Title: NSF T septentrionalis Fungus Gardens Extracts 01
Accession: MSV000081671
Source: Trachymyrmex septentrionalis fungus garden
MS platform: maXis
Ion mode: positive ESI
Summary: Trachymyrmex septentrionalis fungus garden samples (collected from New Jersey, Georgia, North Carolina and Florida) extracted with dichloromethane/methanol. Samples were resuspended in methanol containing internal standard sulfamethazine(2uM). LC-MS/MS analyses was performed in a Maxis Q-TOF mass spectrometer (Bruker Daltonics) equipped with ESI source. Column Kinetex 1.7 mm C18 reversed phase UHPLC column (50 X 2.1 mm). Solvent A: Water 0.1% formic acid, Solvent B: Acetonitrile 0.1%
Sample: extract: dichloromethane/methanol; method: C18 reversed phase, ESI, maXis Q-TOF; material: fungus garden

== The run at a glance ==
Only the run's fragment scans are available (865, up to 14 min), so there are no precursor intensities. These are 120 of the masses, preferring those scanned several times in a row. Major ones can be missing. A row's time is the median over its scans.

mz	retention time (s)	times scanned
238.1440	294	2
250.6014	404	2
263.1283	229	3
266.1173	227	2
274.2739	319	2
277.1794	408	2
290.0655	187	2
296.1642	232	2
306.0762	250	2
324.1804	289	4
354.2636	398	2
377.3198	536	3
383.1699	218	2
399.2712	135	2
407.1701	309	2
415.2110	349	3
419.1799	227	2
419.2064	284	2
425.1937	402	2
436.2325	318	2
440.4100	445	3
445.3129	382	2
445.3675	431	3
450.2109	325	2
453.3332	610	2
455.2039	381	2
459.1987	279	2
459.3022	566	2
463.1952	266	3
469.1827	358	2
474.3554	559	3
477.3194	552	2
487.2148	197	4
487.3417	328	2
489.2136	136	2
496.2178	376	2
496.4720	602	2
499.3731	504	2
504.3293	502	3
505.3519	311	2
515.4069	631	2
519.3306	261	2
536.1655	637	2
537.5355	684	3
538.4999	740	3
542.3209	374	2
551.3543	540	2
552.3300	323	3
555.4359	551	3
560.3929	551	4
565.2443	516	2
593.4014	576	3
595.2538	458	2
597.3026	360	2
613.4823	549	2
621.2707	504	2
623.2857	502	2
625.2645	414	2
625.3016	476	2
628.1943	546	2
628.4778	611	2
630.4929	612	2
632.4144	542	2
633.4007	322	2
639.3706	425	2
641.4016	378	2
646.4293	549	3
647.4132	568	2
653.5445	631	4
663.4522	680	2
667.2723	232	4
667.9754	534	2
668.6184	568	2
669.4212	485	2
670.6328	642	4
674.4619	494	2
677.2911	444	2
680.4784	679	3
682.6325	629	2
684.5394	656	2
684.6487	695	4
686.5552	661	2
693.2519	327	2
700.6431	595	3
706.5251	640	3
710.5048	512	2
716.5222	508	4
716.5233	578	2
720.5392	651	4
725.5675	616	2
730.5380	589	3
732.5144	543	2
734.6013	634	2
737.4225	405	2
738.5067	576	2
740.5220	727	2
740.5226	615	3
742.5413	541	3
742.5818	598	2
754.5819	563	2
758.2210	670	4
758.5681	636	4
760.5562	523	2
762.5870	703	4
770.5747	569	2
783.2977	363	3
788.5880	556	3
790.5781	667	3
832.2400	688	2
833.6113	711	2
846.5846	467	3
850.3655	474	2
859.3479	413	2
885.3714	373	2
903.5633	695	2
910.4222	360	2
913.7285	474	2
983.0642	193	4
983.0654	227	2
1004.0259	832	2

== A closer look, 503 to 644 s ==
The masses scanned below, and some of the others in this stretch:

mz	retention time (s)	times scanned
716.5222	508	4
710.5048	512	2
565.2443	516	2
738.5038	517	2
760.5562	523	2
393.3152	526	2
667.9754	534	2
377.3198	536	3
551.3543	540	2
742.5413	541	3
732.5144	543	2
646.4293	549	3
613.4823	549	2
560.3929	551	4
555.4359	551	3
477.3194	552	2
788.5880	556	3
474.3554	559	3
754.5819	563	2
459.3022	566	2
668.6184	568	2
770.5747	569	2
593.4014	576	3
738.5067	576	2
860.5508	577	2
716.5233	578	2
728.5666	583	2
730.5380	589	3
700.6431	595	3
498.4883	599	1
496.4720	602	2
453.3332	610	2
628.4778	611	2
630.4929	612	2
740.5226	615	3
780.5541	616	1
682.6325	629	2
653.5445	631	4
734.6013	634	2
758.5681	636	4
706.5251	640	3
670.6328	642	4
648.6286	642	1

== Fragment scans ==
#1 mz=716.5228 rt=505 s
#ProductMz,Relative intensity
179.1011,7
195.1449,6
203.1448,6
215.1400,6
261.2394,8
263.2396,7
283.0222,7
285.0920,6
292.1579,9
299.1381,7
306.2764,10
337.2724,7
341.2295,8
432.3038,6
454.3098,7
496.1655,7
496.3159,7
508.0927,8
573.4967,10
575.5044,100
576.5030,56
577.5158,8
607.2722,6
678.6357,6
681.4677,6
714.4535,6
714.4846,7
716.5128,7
phosphatidylethanolamine; PE 34:2; C39H74NO8P; [M+H]+.
Annotated peaks: m/z 337.2724 C21H37O3+ | m/z 454.3098 C25H45NO4P+ | m/z 575.5044 C37H67O4+ | m/z 577.5158 C37H69O4+

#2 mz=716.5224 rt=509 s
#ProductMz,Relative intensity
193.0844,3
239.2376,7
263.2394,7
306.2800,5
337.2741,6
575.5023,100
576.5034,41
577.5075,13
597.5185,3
PE 34:2, C39H74NO8P, [M+H]+; phosphatidylethanolamine by its class-specific fragments.
Annotated peaks: m/z 239.2376 C16H31O+ | m/z 306.2800 C20H36NO+ | m/z 337.2741 C21H37O3+ | m/z 575.5023 C37H67O4+

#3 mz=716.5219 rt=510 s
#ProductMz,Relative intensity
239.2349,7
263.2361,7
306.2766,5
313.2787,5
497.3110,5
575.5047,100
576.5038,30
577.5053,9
Level 3: PE 34:2 | C39H74NO8P | [M+H]+.
Annotated peaks: m/z 263.2361 C18H31O+ | m/z 575.5047 C37H67O4+

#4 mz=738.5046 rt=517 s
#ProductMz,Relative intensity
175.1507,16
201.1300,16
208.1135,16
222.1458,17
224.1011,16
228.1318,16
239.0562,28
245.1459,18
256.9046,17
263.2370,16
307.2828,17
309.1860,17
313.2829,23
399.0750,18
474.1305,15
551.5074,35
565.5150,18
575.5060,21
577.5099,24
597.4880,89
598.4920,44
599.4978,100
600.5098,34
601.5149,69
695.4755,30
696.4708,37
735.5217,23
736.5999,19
Level 3: PE 36:5 | C41H72NO8P | [M+H]+.
Annotated peaks: m/z 263.2370 C18H31O+ | m/z 309.1860 C21H25O2+ | m/z 551.5074 C38H65NO+• | m/z 597.4880 C39H65O4+ | m/z 696.4708 C39H69O8P+•

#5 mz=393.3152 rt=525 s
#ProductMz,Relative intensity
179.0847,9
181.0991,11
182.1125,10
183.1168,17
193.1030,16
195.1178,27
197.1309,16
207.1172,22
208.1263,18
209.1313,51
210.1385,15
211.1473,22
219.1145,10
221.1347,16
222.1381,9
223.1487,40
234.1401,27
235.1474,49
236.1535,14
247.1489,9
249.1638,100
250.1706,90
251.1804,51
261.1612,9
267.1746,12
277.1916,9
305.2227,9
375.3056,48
Best ion formula, uncertain: C28H41O+.
Annotated peaks: m/z 179.0847 C14H11+ | m/z 183.1168 C14H15+ | m/z 207.1172 C16H15+ | m/z 209.1313 C16H17+ | m/z 211.1473 C16H19+ | m/z 223.1487 C17H19+ | m/z 234.1401 C18H18+• | m/z 235.1474 C18H19+ | m/z 249.1638 C19H21+ | m/z 250.1706 C19H22+• | m/z 251.1804 C19H23+ | m/z 267.1746 C19H23O+ | m/z 375.3056 C28H39+

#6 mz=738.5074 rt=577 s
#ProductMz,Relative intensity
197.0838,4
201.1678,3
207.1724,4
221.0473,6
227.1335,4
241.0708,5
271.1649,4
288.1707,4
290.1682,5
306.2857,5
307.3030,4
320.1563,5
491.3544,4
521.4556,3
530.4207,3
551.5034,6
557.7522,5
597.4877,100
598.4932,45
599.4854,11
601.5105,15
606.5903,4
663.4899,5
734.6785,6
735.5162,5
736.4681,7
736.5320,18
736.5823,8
Lipid: PE 36:5 (C41H72NO8P, [M+H]+).
Annotated peaks: m/z 288.1707 C14H27NO3P+ | m/z 551.5034 C35H67O4+ | m/z 597.4877 C39H65O4+

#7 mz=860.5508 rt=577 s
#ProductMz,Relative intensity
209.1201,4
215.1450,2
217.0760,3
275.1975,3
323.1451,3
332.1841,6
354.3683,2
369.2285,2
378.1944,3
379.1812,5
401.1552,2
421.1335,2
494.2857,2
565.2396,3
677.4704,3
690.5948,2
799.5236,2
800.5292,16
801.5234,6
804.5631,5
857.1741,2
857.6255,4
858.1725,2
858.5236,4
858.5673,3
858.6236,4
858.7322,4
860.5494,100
Mass differences fit C2H4O2 to 800.5292. No formula scored well. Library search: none.

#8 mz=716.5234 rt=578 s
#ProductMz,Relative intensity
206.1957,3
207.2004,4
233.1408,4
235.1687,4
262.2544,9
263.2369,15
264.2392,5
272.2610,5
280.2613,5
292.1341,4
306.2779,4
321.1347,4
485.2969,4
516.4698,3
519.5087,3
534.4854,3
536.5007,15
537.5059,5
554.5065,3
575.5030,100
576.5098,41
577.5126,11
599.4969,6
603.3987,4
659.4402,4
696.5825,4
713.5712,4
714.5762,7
Level 3: PE 34:2 | C39H74NO8P | [M+H]+.
Annotated peaks: m/z 263.2369 C18H31O+ | m/z 292.1341 C19H18NO2+ | m/z 536.5007 C34H66NO3+ | m/z 575.5030 C37H67O4+ | m/z 576.5098 C33H71NO4P+ | m/z 603.3987 C32H60O8P+

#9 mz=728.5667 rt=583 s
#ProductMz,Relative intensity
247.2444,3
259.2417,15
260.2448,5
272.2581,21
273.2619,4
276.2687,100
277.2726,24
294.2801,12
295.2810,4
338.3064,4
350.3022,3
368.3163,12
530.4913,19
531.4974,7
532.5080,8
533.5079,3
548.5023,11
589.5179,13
Lipid HexCer 35:2;O3 (C41H77NO9, [M+H]+); chains and positions are not fixed.
Annotated peaks: m/z 259.2417 C19H31+ | m/z 272.2581 C16H34NO2+ | m/z 276.2687 C19H34N+ | m/z 294.2801 C19H36NO+ | m/z 338.3064 C21H40NO2+ | m/z 368.3163 C22H42NO3+ | m/z 530.4913 C35H64NO2+ | m/z 532.5080 C35H66NO2+ | m/z 548.5023 C35H66NO3+ | m/z 589.5179 C38H69O4+

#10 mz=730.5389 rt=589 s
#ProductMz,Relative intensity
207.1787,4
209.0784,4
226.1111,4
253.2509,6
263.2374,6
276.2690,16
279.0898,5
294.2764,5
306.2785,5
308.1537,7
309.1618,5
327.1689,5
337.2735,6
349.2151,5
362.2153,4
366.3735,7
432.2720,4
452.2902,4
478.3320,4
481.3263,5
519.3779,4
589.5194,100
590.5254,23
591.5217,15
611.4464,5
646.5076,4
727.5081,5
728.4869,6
Fragments are those of a phosphatidylethanolamine. Mass fits PE 35:2, C40H76NO8P, as [M+H]+.
Annotated peaks: m/z 263.2374 C18H31O+ | m/z 276.2690 C19H34N+ | m/z 306.2785 C20H36NO+ | m/z 309.1618 C17H26O3P+ | m/z 337.2735 C21H37O3+ | m/z 366.3735 C24H48NO+ | m/z 432.2720 C18H43NO8P+ | m/z 481.3263 C24H50O7P+ | m/z 519.3779 C28H56O6P+ | m/z 589.5194 C38H69O4+

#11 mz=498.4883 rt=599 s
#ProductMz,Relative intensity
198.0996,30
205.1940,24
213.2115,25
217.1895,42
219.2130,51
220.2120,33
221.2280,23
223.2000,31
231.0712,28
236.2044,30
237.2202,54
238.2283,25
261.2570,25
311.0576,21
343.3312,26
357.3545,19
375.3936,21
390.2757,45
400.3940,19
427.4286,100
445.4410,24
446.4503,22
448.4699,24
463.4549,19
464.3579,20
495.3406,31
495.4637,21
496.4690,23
Best ion formula, uncertain: C31H64NO3+. Much of the strong signal is not assigned to this ion.

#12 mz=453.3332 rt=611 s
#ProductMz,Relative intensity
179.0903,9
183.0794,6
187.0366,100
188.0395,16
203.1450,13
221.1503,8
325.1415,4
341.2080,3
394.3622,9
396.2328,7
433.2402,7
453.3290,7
The ion is C28H46NaO3+. Another ion of the same compound would help confirm this.
Annotated peaks: m/z 183.0794 C13H11O+ | m/z 187.0366 C9H8NaO3+ | m/z 221.1503 C12H22NaO2+ | m/z 453.3290 C28H46NaO3+ (precursor)

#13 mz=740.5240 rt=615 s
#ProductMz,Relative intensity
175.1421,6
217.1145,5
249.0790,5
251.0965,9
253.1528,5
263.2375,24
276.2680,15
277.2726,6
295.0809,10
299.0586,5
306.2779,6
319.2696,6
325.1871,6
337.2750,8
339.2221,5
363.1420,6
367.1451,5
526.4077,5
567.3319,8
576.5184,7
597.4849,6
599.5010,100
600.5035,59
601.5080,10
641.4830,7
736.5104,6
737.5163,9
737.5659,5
PE 36:4, C41H74NO8P, [M+H]+; phosphatidylethanolamine by its class-specific fragments.
Annotated peaks: m/z 263.2375 C18H31O+ | m/z 276.2680 C19H34N+ | m/z 306.2779 C20H36NO+ | m/z 337.2750 C21H37O3+ | m/z 367.1451 C22H24O3P+ | m/z 599.5010 C39H67O4+

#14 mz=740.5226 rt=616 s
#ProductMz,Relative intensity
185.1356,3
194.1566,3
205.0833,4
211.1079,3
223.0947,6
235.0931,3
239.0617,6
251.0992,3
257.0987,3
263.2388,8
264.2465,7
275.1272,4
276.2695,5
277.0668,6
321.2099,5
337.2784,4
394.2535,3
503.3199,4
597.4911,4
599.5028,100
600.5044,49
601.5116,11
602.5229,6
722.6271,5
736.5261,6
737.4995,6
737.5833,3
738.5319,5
PE 36:4, C41H74NO8P, [M+H]+; phosphatidylethanolamine by its class-specific fragments.
Annotated peaks: m/z 276.2695 C19H34N+ | m/z 599.5028 C39H67O4+

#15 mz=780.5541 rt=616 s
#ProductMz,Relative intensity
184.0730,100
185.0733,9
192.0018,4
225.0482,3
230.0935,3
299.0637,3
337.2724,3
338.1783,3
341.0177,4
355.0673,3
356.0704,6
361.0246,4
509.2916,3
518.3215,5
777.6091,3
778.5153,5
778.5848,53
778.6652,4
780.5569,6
Level 3: PC 36:5 | C44H78NO8P | [M+H]+.
Annotated peaks: m/z 184.0730 C5H15NO4P+ | m/z 518.3215 C26H49NO7P+ | m/z 780.5569 C44H79NO8P+ (precursor)

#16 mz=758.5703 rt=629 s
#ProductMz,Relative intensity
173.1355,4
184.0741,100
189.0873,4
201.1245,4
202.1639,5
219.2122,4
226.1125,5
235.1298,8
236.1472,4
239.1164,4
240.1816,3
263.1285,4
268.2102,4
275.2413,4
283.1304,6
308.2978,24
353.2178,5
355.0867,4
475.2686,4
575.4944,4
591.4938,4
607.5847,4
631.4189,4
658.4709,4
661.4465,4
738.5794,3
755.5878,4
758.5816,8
[M+H]+ of PC 34:2, C42H80NO8P (rule-based lipid annotation).
Annotated peaks: m/z 184.0741 C5H15NO4P+ | m/z 283.1304 C11H24O6P+

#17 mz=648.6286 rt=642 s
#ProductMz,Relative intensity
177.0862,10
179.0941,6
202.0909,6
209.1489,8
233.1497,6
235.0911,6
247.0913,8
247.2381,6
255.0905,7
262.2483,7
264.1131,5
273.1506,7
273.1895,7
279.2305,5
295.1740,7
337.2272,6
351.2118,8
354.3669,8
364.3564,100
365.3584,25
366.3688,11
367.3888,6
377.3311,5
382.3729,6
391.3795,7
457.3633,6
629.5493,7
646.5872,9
Best ion formula, uncertain: C42H82NO3+.
Annotated peaks: m/z 279.2305 C18H31O2+ | m/z 364.3564 C24H46NO+

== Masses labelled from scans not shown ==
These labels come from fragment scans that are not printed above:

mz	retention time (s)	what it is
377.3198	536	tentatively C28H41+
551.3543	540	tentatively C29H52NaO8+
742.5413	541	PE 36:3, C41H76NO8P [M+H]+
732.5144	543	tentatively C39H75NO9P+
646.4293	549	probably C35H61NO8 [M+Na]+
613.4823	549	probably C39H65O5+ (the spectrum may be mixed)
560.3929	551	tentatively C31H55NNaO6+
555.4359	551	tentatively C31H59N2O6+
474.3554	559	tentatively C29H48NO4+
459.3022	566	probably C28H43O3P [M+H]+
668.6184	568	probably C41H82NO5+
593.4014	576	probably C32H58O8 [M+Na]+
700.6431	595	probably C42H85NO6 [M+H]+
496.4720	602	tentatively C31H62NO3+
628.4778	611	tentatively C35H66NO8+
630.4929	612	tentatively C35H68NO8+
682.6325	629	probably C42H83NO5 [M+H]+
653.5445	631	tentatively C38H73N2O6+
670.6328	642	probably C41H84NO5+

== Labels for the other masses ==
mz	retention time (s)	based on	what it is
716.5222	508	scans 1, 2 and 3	PE 34:2, C39H74NO8P [M+H]+
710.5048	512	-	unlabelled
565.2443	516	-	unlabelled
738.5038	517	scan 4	PE 36:5, C41H72NO8P [M+H]+
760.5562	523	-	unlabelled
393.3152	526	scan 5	tentatively C28H41O+
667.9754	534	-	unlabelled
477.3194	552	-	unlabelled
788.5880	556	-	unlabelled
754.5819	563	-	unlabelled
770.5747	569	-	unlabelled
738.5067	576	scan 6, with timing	PE 36:5, C41H72NO8P [M+H]+, though it may just be [M+Na]+ of the molecule that gives 716.5233 (PE 34:2)
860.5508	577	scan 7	unlabelled
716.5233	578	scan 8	PE 34:2, C39H74NO8P [M+H]+
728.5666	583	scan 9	HexCer 35:2;O3, C41H77NO9 [M+H]+
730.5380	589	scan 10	PE 35:2, C40H76NO8P [M+H]+
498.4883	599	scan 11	tentatively C31H64NO3+ (the spectrum may be mixed)
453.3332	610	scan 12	probably C28H46NaO3+
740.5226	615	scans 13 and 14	PE 36:4, C41H74NO8P [M+H]+
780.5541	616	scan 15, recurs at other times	PC 36:5, C44H78NO8P [M+H]+ (perhaps background, or a peak's tail)
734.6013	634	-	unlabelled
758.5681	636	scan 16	PC 34:2, C42H80NO8P [M+H]+
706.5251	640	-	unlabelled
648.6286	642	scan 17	tentatively C42H82NO3+